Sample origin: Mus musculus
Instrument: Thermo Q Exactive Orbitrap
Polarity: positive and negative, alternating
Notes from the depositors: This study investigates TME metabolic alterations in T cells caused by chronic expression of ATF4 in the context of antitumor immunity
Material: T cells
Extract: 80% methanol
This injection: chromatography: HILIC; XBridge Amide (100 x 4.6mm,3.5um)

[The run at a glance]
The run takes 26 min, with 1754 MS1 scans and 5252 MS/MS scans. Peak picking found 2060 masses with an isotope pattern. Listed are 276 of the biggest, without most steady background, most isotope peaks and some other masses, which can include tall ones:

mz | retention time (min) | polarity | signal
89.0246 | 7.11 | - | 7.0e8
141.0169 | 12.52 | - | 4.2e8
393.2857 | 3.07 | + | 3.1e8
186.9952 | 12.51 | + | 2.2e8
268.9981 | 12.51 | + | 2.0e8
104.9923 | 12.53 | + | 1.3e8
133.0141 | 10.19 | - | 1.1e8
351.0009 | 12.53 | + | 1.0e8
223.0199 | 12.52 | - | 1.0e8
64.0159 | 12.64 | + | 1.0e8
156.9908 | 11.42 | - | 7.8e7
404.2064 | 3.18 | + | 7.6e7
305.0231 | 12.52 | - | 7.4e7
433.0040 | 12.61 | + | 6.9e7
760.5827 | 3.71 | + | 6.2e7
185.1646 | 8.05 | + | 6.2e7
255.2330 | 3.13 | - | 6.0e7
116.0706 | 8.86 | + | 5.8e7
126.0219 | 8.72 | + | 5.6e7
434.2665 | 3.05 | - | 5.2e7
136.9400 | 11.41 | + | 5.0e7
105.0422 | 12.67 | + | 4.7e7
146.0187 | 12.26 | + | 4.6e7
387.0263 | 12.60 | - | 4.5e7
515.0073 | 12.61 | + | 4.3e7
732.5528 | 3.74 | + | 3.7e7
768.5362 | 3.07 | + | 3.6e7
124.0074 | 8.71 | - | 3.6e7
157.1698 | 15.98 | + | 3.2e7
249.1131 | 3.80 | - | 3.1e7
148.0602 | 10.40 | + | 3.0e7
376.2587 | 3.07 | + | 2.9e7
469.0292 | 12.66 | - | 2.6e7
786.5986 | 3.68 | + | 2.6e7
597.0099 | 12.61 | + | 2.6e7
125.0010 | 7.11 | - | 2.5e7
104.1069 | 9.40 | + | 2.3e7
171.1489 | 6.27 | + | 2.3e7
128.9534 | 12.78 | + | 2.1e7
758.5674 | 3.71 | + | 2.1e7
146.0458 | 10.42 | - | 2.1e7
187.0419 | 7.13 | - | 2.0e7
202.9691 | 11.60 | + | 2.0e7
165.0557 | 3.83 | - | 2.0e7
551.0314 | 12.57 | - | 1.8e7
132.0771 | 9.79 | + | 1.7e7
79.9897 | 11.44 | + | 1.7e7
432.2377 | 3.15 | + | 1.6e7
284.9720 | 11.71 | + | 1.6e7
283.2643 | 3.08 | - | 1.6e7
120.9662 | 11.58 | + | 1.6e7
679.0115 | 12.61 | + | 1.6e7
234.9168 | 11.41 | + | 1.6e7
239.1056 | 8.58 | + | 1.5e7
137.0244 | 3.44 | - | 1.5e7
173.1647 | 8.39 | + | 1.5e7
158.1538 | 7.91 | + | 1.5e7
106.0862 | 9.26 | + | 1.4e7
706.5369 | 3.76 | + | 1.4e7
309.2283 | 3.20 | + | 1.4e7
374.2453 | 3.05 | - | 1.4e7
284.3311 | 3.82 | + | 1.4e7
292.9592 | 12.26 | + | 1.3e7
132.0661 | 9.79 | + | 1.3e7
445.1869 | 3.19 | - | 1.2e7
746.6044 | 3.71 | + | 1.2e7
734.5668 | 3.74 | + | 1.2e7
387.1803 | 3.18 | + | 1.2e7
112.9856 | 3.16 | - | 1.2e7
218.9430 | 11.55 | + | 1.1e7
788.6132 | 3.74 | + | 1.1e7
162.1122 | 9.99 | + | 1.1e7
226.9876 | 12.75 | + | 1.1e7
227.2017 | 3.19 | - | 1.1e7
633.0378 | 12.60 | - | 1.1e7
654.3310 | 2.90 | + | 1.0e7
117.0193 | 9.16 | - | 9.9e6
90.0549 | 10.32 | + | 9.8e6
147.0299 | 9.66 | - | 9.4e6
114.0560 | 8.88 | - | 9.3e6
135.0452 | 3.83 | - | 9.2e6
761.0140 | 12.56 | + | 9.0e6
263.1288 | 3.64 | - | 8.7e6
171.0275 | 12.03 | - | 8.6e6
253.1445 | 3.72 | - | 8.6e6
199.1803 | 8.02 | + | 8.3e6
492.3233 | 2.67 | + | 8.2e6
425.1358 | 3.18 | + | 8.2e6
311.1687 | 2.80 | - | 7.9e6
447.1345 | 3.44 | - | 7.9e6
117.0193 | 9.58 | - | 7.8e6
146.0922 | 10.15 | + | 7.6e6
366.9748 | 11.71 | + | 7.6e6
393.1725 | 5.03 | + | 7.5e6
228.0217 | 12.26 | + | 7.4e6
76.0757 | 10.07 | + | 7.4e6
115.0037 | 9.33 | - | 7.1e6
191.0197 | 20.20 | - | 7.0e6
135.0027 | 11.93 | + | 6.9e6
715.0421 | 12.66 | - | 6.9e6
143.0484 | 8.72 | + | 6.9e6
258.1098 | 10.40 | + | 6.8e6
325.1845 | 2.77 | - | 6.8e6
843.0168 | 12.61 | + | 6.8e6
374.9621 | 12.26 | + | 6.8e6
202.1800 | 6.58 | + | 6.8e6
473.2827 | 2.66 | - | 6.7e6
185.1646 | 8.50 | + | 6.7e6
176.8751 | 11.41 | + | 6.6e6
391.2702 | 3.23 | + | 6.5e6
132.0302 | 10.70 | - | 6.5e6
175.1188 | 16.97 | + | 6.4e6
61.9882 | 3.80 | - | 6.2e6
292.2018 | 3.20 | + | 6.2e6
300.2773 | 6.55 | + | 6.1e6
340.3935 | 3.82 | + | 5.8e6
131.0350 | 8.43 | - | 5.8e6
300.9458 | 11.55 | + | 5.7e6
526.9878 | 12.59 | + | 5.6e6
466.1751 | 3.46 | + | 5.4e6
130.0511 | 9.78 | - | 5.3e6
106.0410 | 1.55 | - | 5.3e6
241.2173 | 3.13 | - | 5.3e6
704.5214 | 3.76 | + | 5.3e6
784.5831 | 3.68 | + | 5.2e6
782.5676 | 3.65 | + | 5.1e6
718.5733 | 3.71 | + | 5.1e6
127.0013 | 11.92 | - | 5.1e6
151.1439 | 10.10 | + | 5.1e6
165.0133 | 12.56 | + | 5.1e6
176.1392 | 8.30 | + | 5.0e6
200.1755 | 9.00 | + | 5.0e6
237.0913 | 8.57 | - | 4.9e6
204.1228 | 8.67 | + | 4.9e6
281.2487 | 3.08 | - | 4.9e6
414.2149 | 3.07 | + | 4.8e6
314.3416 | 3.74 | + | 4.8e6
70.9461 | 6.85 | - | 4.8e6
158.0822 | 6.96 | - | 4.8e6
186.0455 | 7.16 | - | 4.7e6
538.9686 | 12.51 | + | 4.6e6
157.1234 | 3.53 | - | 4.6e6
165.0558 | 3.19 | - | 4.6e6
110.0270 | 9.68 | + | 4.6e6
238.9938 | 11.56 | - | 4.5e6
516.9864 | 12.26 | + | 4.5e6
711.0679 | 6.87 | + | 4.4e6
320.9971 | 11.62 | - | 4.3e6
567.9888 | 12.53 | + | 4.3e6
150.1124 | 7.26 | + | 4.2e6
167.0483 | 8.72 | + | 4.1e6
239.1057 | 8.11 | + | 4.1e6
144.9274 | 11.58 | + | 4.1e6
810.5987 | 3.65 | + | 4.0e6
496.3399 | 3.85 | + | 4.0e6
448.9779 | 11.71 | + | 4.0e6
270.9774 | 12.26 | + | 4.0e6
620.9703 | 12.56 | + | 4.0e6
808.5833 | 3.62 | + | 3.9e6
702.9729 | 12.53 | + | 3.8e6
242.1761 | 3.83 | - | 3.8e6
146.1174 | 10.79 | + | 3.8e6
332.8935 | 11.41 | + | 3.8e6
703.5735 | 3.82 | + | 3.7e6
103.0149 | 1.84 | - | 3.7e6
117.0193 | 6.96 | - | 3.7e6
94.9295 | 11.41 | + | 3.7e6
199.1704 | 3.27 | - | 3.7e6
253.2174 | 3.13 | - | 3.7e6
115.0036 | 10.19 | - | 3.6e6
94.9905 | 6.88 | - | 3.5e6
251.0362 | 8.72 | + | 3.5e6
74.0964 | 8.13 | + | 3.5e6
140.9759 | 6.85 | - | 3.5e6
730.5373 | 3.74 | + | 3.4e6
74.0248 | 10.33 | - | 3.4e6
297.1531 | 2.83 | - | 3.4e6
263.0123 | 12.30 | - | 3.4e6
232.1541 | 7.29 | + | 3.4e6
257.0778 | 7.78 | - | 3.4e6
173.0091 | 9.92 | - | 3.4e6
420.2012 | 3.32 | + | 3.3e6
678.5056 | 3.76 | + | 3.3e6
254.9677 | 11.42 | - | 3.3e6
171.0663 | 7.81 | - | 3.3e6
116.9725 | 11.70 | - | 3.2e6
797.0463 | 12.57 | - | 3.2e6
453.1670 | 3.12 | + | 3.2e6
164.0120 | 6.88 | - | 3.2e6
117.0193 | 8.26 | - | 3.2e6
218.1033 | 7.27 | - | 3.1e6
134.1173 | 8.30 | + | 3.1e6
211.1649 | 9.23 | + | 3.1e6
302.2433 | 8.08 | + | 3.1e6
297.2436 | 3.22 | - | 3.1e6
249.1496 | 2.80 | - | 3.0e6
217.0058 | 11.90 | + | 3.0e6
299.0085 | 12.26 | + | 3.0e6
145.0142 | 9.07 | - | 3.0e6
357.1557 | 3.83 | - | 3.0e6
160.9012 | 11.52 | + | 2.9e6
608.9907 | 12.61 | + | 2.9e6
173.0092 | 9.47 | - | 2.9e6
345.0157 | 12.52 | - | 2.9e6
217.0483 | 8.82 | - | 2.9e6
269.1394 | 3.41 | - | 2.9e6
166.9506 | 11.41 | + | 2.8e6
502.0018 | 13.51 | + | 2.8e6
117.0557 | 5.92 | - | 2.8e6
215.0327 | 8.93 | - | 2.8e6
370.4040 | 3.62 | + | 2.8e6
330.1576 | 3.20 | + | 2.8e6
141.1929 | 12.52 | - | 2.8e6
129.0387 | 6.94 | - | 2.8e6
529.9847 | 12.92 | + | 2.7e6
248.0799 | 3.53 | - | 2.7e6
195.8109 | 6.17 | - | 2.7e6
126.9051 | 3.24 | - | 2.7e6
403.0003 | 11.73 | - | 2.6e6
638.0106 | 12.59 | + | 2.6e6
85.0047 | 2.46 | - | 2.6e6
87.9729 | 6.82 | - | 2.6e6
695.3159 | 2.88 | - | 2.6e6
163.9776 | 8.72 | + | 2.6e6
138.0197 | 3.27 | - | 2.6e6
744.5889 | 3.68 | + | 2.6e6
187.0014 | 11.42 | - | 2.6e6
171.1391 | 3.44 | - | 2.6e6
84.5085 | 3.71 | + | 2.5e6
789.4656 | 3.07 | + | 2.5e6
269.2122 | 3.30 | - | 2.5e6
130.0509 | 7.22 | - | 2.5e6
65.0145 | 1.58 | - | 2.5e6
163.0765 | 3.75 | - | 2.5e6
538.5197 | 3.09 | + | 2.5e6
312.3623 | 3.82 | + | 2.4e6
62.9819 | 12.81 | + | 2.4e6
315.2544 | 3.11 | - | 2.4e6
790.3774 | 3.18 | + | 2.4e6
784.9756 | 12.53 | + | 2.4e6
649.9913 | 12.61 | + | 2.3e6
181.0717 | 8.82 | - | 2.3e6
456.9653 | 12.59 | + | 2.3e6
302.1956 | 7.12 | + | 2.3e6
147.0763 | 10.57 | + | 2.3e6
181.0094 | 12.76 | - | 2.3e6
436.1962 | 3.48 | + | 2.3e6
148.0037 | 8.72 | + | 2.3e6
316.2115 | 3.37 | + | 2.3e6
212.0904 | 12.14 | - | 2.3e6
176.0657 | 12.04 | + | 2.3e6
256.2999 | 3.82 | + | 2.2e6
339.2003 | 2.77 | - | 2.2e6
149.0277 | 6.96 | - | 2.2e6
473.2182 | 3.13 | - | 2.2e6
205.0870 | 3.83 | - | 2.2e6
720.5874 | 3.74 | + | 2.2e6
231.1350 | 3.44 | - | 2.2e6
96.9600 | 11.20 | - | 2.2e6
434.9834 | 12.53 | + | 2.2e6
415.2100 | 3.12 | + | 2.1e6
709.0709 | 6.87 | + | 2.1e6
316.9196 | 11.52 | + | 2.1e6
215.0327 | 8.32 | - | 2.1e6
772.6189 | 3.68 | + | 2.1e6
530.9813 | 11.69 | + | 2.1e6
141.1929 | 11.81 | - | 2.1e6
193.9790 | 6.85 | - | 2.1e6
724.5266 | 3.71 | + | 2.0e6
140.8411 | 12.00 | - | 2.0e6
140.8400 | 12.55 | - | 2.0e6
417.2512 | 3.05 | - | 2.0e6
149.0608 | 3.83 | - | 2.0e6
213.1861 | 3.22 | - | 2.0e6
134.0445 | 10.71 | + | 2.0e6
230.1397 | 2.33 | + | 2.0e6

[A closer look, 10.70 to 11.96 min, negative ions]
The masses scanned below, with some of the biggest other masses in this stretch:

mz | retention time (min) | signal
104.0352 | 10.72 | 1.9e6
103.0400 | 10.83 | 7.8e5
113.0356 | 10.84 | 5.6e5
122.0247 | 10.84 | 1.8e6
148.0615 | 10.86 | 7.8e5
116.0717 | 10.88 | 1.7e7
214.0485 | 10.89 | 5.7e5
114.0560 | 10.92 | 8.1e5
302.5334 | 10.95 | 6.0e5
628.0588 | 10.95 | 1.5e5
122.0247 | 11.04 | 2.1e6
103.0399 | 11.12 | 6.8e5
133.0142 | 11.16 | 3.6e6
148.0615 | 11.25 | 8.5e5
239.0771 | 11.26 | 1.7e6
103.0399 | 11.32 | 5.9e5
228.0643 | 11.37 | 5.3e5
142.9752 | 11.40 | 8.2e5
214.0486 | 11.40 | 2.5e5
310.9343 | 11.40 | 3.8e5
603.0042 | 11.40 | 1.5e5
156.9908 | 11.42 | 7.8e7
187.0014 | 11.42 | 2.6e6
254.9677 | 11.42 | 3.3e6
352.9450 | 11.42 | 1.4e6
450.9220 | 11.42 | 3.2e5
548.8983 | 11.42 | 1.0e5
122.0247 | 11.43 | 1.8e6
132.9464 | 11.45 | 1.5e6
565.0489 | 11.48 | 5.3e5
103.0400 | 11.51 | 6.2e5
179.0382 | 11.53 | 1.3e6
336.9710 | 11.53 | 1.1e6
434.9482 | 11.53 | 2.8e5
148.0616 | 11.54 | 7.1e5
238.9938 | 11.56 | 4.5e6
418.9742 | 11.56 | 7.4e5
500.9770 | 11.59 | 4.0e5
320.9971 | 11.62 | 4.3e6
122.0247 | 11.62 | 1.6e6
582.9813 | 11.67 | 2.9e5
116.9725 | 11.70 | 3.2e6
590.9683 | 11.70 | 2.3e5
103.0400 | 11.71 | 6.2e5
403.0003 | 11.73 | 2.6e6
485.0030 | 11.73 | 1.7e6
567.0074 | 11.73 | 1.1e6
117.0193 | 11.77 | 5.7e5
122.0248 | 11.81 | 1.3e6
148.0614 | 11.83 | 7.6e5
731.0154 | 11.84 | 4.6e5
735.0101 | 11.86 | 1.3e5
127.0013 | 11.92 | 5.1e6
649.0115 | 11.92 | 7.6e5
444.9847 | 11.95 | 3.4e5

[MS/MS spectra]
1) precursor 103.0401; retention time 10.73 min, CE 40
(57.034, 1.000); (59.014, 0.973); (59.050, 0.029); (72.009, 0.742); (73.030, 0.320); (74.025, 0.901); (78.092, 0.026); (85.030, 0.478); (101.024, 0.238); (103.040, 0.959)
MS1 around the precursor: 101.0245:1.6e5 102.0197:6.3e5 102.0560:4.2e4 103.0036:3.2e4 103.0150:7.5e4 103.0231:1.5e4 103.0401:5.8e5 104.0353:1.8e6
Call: Ion formula C4H7O3-; adduct and structure open. Estimated probability 1.00.
Assigned peaks:
  57.034: C3H5O- (loss of CH2O2)
  59.014: C2H3O2- (loss of C2H4O)
  73.030: C3H5O2- (loss of CH2O)
  85.030: C4H5O2- (loss of H2O)
  103.040: precursor

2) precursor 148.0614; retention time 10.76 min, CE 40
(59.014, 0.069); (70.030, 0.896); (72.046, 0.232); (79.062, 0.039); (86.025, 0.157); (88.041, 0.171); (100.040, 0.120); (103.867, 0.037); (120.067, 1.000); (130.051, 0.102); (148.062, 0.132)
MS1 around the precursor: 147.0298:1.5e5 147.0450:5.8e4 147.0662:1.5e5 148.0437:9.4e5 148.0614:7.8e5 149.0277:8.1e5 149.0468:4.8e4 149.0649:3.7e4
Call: Ion formula C5H10NO4-; adduct and structure open. Estimated probability 1.00.
Assigned peaks:
  59.014: C2H3O2- (loss of C3H7NO2)
  70.030: C3H4NO- (loss of C2H6O3)
  72.046: C3H6NO- (loss of C2H4O3)
  86.025: C3H4NO2- (loss of C2H6O2)
  88.041: C3H6NO2- (loss of C2H4O2)
  100.040: C4H6NO2- (loss of CH4O2)
  120.067: C4H10NO3- (loss of CO)
  130.051: C5H8NO3- (loss of H2O)
  148.062: precursor

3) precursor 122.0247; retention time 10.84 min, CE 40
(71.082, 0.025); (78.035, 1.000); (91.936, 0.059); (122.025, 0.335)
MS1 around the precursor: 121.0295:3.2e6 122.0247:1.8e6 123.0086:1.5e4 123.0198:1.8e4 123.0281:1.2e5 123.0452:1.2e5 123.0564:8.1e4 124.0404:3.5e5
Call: Likely formula C6H5NO2 ([M-H]-, ion C6H4NO2-). Estimated probability 0.98.
Assigned peaks:
  78.035: C5H4N- (loss of CO2)
  122.025: precursor
Structure candidates for C6H5NO2 [M-H]-, most likely first:
  nicotinic acid, O=C(O)c1cccnc1, p=41%
  Isonicotinic acid, O=C(O)c1ccncc1, p=8%
  none of these, p=51%

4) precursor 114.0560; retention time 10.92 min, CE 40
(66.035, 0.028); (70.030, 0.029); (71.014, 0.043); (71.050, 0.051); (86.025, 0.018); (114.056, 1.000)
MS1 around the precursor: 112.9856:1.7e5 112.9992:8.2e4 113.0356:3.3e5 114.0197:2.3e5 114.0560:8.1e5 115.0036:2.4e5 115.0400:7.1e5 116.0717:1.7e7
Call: Likely formula C5H9NO2 ([M-H]-, ion C5H8NO2-). Estimated probability 0.85.
Assigned peaks:
  66.035: C4H4N- (loss of CH4O2)
  70.030: C3H4NO- (loss of C2H4O)
  71.014: C3H3O2- (loss of C2H5N)
  71.050: C4H7O- (loss of HNCO)
  86.025: C3H4NO2- (loss of C2H4)
  114.056: precursor

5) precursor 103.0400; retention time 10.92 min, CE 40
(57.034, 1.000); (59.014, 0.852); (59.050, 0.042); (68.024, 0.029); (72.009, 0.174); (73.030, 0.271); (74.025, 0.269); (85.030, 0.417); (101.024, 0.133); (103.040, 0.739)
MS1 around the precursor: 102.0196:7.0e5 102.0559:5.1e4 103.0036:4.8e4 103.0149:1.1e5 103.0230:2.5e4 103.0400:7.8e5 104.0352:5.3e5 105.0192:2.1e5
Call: Ion formula C4H7O3-; adduct and structure open. Estimated probability 1.00.
Assigned peaks:
  57.034: C3H5O- (loss of CH2O2)
  59.014: C2H3O2- (loss of C2H4O)
  59.050: C3H7O- (loss of CO2)
  73.030: C3H5O2- (loss of CH2O)
  85.030: C4H5O2- (loss of H2O)
  103.040: precursor

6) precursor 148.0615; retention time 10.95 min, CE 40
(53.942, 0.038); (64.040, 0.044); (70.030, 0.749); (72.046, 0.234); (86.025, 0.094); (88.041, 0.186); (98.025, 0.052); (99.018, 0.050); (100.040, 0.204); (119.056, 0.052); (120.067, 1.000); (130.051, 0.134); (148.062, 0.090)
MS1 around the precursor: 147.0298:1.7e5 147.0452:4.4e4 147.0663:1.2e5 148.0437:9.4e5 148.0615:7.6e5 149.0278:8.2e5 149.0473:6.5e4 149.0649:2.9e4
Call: Ion formula C5H10NO4-; adduct and structure open. Estimated probability 1.00.
Assigned peaks:
  64.040: CH6NO2- (loss of C4H4O2)
  70.030: C3H4NO- (loss of C2H6O3)
  72.046: C3H6NO- (loss of C2H4O3)
  86.025: C3H4NO2- (loss of C2H6O2)
  88.041: C3H6NO2- (loss of C2H4O2)
  98.025: C4H4NO2-
  100.040: C4H6NO2- (loss of CH4O2)
  120.067: C4H10NO3- (loss of CO)
  130.051: C5H8NO3- (loss of H2O)
  148.062: precursor

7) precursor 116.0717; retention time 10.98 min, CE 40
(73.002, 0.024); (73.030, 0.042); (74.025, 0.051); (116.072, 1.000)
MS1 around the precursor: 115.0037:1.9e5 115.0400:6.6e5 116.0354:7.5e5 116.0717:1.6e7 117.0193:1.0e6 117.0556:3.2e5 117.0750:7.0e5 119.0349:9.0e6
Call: Ion formula C5H10NO2-; adduct and structure open. Estimated probability 0.99.
Assigned peaks:
  73.030: C3H5O2- (loss of C2H5N)
  74.025: C2H4NO2- (loss of C3H6)
  116.072: precursor

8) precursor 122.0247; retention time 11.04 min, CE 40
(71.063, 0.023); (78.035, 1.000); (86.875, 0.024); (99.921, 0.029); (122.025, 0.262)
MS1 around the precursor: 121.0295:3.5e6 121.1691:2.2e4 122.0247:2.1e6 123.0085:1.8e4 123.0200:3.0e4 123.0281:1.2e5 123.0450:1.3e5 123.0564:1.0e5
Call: Likely formula C6H5NO2 ([M-H]-, ion C6H4NO2-). Estimated probability 0.98.
Assigned peaks:
  78.035: C5H4N- (loss of CO2)
  122.025: precursor
Structure candidates for C6H5NO2 [M-H]-, most likely first:
  nicotinic acid, O=C(O)c1cccnc1, p=41%
  Isonicotinic acid, O=C(O)c1ccncc1, p=8%
  none of these, p=51%

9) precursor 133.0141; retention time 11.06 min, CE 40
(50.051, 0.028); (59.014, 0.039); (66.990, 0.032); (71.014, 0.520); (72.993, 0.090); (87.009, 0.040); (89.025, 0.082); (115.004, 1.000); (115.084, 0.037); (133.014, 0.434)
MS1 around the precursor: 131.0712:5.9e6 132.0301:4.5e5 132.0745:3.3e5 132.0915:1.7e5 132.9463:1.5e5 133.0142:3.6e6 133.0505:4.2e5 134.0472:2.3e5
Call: Ion formula C4H5O5-; adduct and structure open. Estimated probability 1.00.
Assigned peaks:
  71.014: C3H3O2- (loss of CH2O3)
  72.993: C2HO3- (loss of C2H4O2)
  89.025: C3H5O3- (loss of CO2)
  115.004: C4H3O4- (loss of H2O)
  133.014: precursor

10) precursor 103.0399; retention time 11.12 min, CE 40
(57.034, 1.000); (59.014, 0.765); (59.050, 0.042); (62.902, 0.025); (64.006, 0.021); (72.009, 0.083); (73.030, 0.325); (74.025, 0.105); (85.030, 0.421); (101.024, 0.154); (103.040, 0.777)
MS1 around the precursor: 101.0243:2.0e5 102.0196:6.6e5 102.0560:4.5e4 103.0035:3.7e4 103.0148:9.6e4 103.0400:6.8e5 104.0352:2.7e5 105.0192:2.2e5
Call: Ion formula C4H7O3-; adduct and structure open. Estimated probability 1.00.
Assigned peaks:
  57.034: C3H5O- (loss of CH2O2)
  59.014: C2H3O2- (loss of C2H4O)
  59.050: C3H7O- (loss of CO2)
  73.030: C3H5O2- (loss of CH2O)
  85.030: C4H5O2- (loss of H2O)
  103.040: precursor

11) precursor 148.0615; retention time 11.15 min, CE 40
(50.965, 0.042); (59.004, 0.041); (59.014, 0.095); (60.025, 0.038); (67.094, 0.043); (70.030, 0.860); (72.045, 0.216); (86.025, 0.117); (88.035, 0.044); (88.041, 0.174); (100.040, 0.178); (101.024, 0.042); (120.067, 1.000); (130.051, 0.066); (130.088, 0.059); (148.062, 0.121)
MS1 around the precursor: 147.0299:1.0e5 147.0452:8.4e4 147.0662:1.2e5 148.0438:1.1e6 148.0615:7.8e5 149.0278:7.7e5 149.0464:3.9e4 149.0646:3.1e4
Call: Ion formula C5H10NO4-; adduct and structure open. Estimated probability 1.00.
Assigned peaks:
  59.014: C2H3O2- (loss of C3H7NO2)
  70.030: C3H4NO- (loss of C2H6O3)
  72.045: C3H6NO- (loss of C2H4O3)
  86.025: C3H4NO2- (loss of C2H6O2)
  88.041: C3H6NO2- (loss of C2H4O2)
  100.040: C4H6NO2- (loss of CH4O2)
  101.024: C4H5O3- (loss of CH5NO)
  120.067: C4H10NO3- (loss of CO)
  130.051: C5H8NO3- (loss of H2O)
  148.062: precursor

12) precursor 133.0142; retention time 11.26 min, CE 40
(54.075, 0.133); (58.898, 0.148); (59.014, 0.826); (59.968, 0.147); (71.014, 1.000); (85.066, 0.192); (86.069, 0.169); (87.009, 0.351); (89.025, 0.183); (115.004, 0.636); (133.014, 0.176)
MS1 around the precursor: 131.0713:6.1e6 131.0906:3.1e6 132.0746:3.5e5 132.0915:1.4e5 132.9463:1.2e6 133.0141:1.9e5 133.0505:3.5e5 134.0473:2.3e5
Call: Ion formula C4H5O5-; adduct and structure open. Estimated probability 1.00.
Assigned peaks:
  59.014: C2H3O2- (loss of C2H2O3)
  71.014: C3H3O2- (loss of CH2O3)
  87.009: C3H3O3- (loss of CH2O2)
  89.025: C3H5O3- (loss of CO2)
  115.004: C4H3O4- (loss of H2O)
  133.014: precursor

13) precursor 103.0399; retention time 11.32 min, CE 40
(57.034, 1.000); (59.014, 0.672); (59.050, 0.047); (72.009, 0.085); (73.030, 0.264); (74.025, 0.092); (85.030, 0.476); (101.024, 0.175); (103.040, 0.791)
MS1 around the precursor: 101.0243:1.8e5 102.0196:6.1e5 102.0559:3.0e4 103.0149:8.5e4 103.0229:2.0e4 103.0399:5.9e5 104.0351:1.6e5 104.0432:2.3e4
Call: Ion formula C4H7O3-; adduct and structure open. Estimated probability 1.00.
Assigned peaks:
  57.034: C3H5O- (loss of CH2O2)
  59.014: C2H3O2- (loss of C2H4O)
  59.050: C3H7O- (loss of CO2)
  73.030: C3H5O2- (loss of CH2O)
  85.030: C4H5O2- (loss of H2O)
  103.040: precursor

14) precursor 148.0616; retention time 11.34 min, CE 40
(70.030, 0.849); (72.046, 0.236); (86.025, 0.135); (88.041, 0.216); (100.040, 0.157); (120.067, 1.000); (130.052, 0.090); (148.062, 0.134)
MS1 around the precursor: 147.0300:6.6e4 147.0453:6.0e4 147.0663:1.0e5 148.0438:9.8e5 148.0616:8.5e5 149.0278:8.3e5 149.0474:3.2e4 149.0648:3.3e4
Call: Ion formula C5H10NO4-; adduct and structure open. Estimated probability 1.00.
Assigned peaks:
  70.030: C3H4NO- (loss of C2H6O3)
  72.046: C3H6NO- (loss of C2H4O3)
  86.025: C3H4NO2- (loss of C2H6O2)
  88.041: C3H6NO2- (loss of C2H4O2)
  100.040: C4H6NO2- (loss of CH4O2)
  120.067: C4H10NO3- (loss of CO)
  130.052: C5H8NO3- (loss of H2O)
  148.062: precursor

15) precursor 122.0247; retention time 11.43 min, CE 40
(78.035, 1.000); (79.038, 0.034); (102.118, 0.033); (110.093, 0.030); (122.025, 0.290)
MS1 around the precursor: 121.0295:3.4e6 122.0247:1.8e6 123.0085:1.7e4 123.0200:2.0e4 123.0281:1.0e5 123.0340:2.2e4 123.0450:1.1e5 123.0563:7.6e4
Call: Likely formula C6H5NO2 ([M-H]-, ion C6H4NO2-). Estimated probability 0.98.
Assigned peaks:
  78.035: C5H4N- (loss of CO2)
  122.025: precursor
Structure candidates for C6H5NO2 [M-H]-, most likely first:
  nicotinic acid, O=C(O)c1cccnc1, p=41%
  Isonicotinic acid, O=C(O)c1ccncc1, p=8%
  none of these, p=51%

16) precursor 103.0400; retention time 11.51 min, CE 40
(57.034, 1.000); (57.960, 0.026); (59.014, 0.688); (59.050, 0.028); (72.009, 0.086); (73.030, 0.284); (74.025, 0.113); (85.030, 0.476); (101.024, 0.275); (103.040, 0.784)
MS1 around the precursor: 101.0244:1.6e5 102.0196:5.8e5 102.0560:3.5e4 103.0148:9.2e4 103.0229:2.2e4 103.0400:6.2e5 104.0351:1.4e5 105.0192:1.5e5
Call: Ion formula C4H7O3-; adduct and structure open. Estimated probability 1.00.
Assigned peaks:
  57.034: C3H5O- (loss of CH2O2)
  59.014: C2H3O2- (loss of C2H4O)
  73.030: C3H5O2- (loss of CH2O)
  85.030: C4H5O2- (loss of H2O)
  103.040: precursor

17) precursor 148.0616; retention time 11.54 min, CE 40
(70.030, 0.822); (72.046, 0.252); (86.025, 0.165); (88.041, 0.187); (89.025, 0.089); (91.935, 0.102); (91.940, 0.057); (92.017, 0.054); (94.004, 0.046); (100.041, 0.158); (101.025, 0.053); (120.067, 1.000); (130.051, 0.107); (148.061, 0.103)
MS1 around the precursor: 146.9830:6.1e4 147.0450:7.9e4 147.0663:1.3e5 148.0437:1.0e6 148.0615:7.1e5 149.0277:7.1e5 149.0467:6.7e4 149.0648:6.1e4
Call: Ion formula C5H10NO4-; adduct and structure open. Estimated probability 1.00.
Assigned peaks:
  70.030: C3H4NO- (loss of C2H6O3)
  72.046: C3H6NO- (loss of C2H4O3)
  86.025: C3H4NO2- (loss of C2H6O2)
  88.041: C3H6NO2- (loss of C2H4O2)
  89.025: C3H5O3- (loss of C2H5NO)
  100.041: C4H6NO2- (loss of CH4O2)
  101.025: C4H5O3- (loss of CH5NO)
  120.067: C4H10NO3- (loss of CO)
  130.051: C5H8NO3- (loss of H2O)
  148.061: precursor

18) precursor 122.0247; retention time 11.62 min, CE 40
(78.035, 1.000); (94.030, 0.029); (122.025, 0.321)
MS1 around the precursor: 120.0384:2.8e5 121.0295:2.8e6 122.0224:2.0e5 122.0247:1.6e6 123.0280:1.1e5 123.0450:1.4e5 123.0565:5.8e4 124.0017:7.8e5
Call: Likely formula C6H5NO2 ([M-H]-, ion C6H4NO2-). Estimated probability 0.99. Class: Pyridines and derivatives.
Assigned peaks:
  78.035: C5H4N- (loss of CO2)
  122.025: precursor
Structure candidates for C6H5NO2 [M-H]-, most likely first:
  nicotinic acid, O=C(O)c1cccnc1, p=18%
  Isonicotinic acid, O=C(O)c1ccncc1, p=10%
  none of these, p=72%

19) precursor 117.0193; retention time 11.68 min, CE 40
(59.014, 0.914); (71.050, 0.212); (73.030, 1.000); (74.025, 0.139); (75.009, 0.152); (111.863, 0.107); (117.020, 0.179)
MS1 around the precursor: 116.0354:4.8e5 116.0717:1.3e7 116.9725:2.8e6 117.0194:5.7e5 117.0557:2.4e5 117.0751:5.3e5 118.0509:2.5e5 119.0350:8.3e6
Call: Ion formula C4H5O4-; adduct and structure open. Estimated probability 1.00.
Assigned peaks:
  59.014: C2H3O2- (loss of C2H2O2)
  73.030: C3H5O2- (loss of CO2)
  75.009: C2H3O3- (loss of C2H2O)
  117.020: precursor

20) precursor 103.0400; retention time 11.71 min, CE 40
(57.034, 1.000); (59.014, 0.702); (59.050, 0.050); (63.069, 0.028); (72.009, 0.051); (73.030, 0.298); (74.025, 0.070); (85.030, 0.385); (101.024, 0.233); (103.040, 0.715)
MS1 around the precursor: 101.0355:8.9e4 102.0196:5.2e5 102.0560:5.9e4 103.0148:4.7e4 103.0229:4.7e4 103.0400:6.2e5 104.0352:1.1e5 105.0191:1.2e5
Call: Ion formula C4H7O3-; adduct and structure open. Estimated probability 1.00.
Assigned peaks:
  57.034: C3H5O- (loss of CH2O2)
  59.014: C2H3O2- (loss of C2H4O)
  59.050: C3H7O- (loss of CO2)
  73.030: C3H5O2- (loss of CH2O)
  85.030: C4H5O2- (loss of H2O)
  103.040: precursor

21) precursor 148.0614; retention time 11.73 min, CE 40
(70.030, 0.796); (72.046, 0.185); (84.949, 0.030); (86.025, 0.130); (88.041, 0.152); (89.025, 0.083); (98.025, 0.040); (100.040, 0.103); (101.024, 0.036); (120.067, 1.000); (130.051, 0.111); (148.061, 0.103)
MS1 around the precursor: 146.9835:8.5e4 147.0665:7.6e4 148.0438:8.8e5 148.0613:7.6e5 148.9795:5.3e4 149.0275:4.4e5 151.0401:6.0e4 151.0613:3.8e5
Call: Ion formula C5H10NO4-; adduct and structure open. Estimated probability 1.00.
Assigned peaks:
  70.030: C3H4NO- (loss of C2H6O3)
  72.046: C3H6NO- (loss of C2H4O3)
  86.025: C3H4NO2- (loss of C2H6O2)
  88.041: C3H6NO2- (loss of C2H4O2)
  89.025: C3H5O3- (loss of C2H5NO)
  100.040: C4H6NO2- (loss of CH4O2)
  120.067: C4H10NO3- (loss of CO)
  130.051: C5H8NO3- (loss of H2O)
  148.061: precursor

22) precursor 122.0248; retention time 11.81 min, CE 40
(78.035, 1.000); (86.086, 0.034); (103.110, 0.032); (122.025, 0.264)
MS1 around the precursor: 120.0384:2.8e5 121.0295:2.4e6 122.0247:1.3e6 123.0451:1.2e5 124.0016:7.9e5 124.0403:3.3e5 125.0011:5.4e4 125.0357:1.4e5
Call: Likely formula C6H5NO2 ([M-H]-, ion C6H4NO2-). Estimated probability 0.98.
Assigned peaks:
  78.035: C5H4N- (loss of CO2)
  122.025: precursor
Structure candidates for C6H5NO2 [M-H]-, most likely first:
  nicotinic acid, O=C(O)c1cccnc1, p=41%
  Isonicotinic acid, O=C(O)c1ccncc1, p=9%
  none of these, p=50%

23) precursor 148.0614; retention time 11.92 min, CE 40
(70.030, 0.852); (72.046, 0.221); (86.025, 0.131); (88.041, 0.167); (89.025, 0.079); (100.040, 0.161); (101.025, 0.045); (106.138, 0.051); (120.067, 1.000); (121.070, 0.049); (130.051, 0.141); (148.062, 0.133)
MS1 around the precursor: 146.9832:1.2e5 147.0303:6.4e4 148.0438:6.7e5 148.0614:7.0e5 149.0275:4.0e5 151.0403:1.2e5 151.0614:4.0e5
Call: Ion formula C5H10NO4-; adduct and structure open. Estimated probability 1.00.
Assigned peaks:
  70.030: C3H4NO- (loss of C2H6O3)
  72.046: C3H6NO- (loss of C2H4O3)
  86.025: C3H4NO2- (loss of C2H6O2)
  88.041: C3H6NO2- (loss of C2H4O2)
  89.025: C3H5O3- (loss of C2H5NO)
  100.040: C4H6NO2- (loss of CH4O2)
  101.025: C4H5O3- (loss of CH5NO)
  120.067: C4H10NO3- (loss of CO)
  130.051: C5H8NO3- (loss of H2O)
  148.062: precursor

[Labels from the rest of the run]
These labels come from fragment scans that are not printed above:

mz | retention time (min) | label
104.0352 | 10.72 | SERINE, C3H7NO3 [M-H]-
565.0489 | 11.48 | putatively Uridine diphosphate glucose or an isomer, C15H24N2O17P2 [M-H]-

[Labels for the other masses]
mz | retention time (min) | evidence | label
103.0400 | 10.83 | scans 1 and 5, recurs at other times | C4H7O3- (perhaps background, or a peak's tail)
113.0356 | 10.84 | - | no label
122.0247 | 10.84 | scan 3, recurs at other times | probably C6H5NO2 [M-H]- (perhaps background, or a peak's tail)
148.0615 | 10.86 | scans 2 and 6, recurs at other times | C5H10NO4- (perhaps background, or a peak's tail)
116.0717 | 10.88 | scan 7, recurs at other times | C5H10NO2- (perhaps background, or a peak's tail)
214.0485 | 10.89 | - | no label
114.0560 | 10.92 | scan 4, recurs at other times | probably C5H9NO2 [M-H]- (perhaps background, or a peak's tail)
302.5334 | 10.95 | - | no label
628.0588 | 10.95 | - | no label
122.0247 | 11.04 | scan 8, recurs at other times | probably C6H5NO2 [M-H]- (perhaps background, or a peak's tail)
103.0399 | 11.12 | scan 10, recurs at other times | C4H7O3- (perhaps background, or a peak's tail)
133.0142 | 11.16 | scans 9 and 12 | C4H5O5-
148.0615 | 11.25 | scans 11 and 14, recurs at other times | C5H10NO4- (perhaps background, or a peak's tail)
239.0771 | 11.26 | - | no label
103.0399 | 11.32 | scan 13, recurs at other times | C4H7O3- (perhaps background, or a peak's tail)
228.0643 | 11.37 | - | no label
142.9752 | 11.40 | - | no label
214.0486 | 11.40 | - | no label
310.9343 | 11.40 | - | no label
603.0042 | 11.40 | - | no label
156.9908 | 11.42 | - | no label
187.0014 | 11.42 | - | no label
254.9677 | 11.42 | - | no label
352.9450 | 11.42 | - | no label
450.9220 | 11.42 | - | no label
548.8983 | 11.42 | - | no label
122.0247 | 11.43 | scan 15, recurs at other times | probably C6H5NO2 [M-H]- (perhaps background, or a peak's tail)
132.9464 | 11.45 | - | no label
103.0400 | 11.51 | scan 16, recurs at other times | C4H7O3- (perhaps background, or a peak's tail)
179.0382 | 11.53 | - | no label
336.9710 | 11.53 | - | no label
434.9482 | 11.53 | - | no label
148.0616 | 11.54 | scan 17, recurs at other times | C5H10NO4- (perhaps background, or a peak's tail)
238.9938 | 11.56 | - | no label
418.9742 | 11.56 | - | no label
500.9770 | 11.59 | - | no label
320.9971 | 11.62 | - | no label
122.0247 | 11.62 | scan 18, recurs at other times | probably C6H5NO2 [M-H]- (perhaps background, or a peak's tail)
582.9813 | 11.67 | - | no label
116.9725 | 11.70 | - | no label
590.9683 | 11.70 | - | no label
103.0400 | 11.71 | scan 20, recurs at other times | C4H7O3- (perhaps background, or a peak's tail)
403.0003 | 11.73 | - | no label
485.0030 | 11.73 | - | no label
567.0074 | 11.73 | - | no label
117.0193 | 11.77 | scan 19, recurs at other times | C4H5O4- (perhaps background, or a peak's tail)
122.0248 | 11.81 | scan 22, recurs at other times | probably C6H5NO2 [M-H]- (perhaps background, or a peak's tail)
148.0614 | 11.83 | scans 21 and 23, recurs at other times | C5H10NO4- (perhaps background, or a peak's tail)
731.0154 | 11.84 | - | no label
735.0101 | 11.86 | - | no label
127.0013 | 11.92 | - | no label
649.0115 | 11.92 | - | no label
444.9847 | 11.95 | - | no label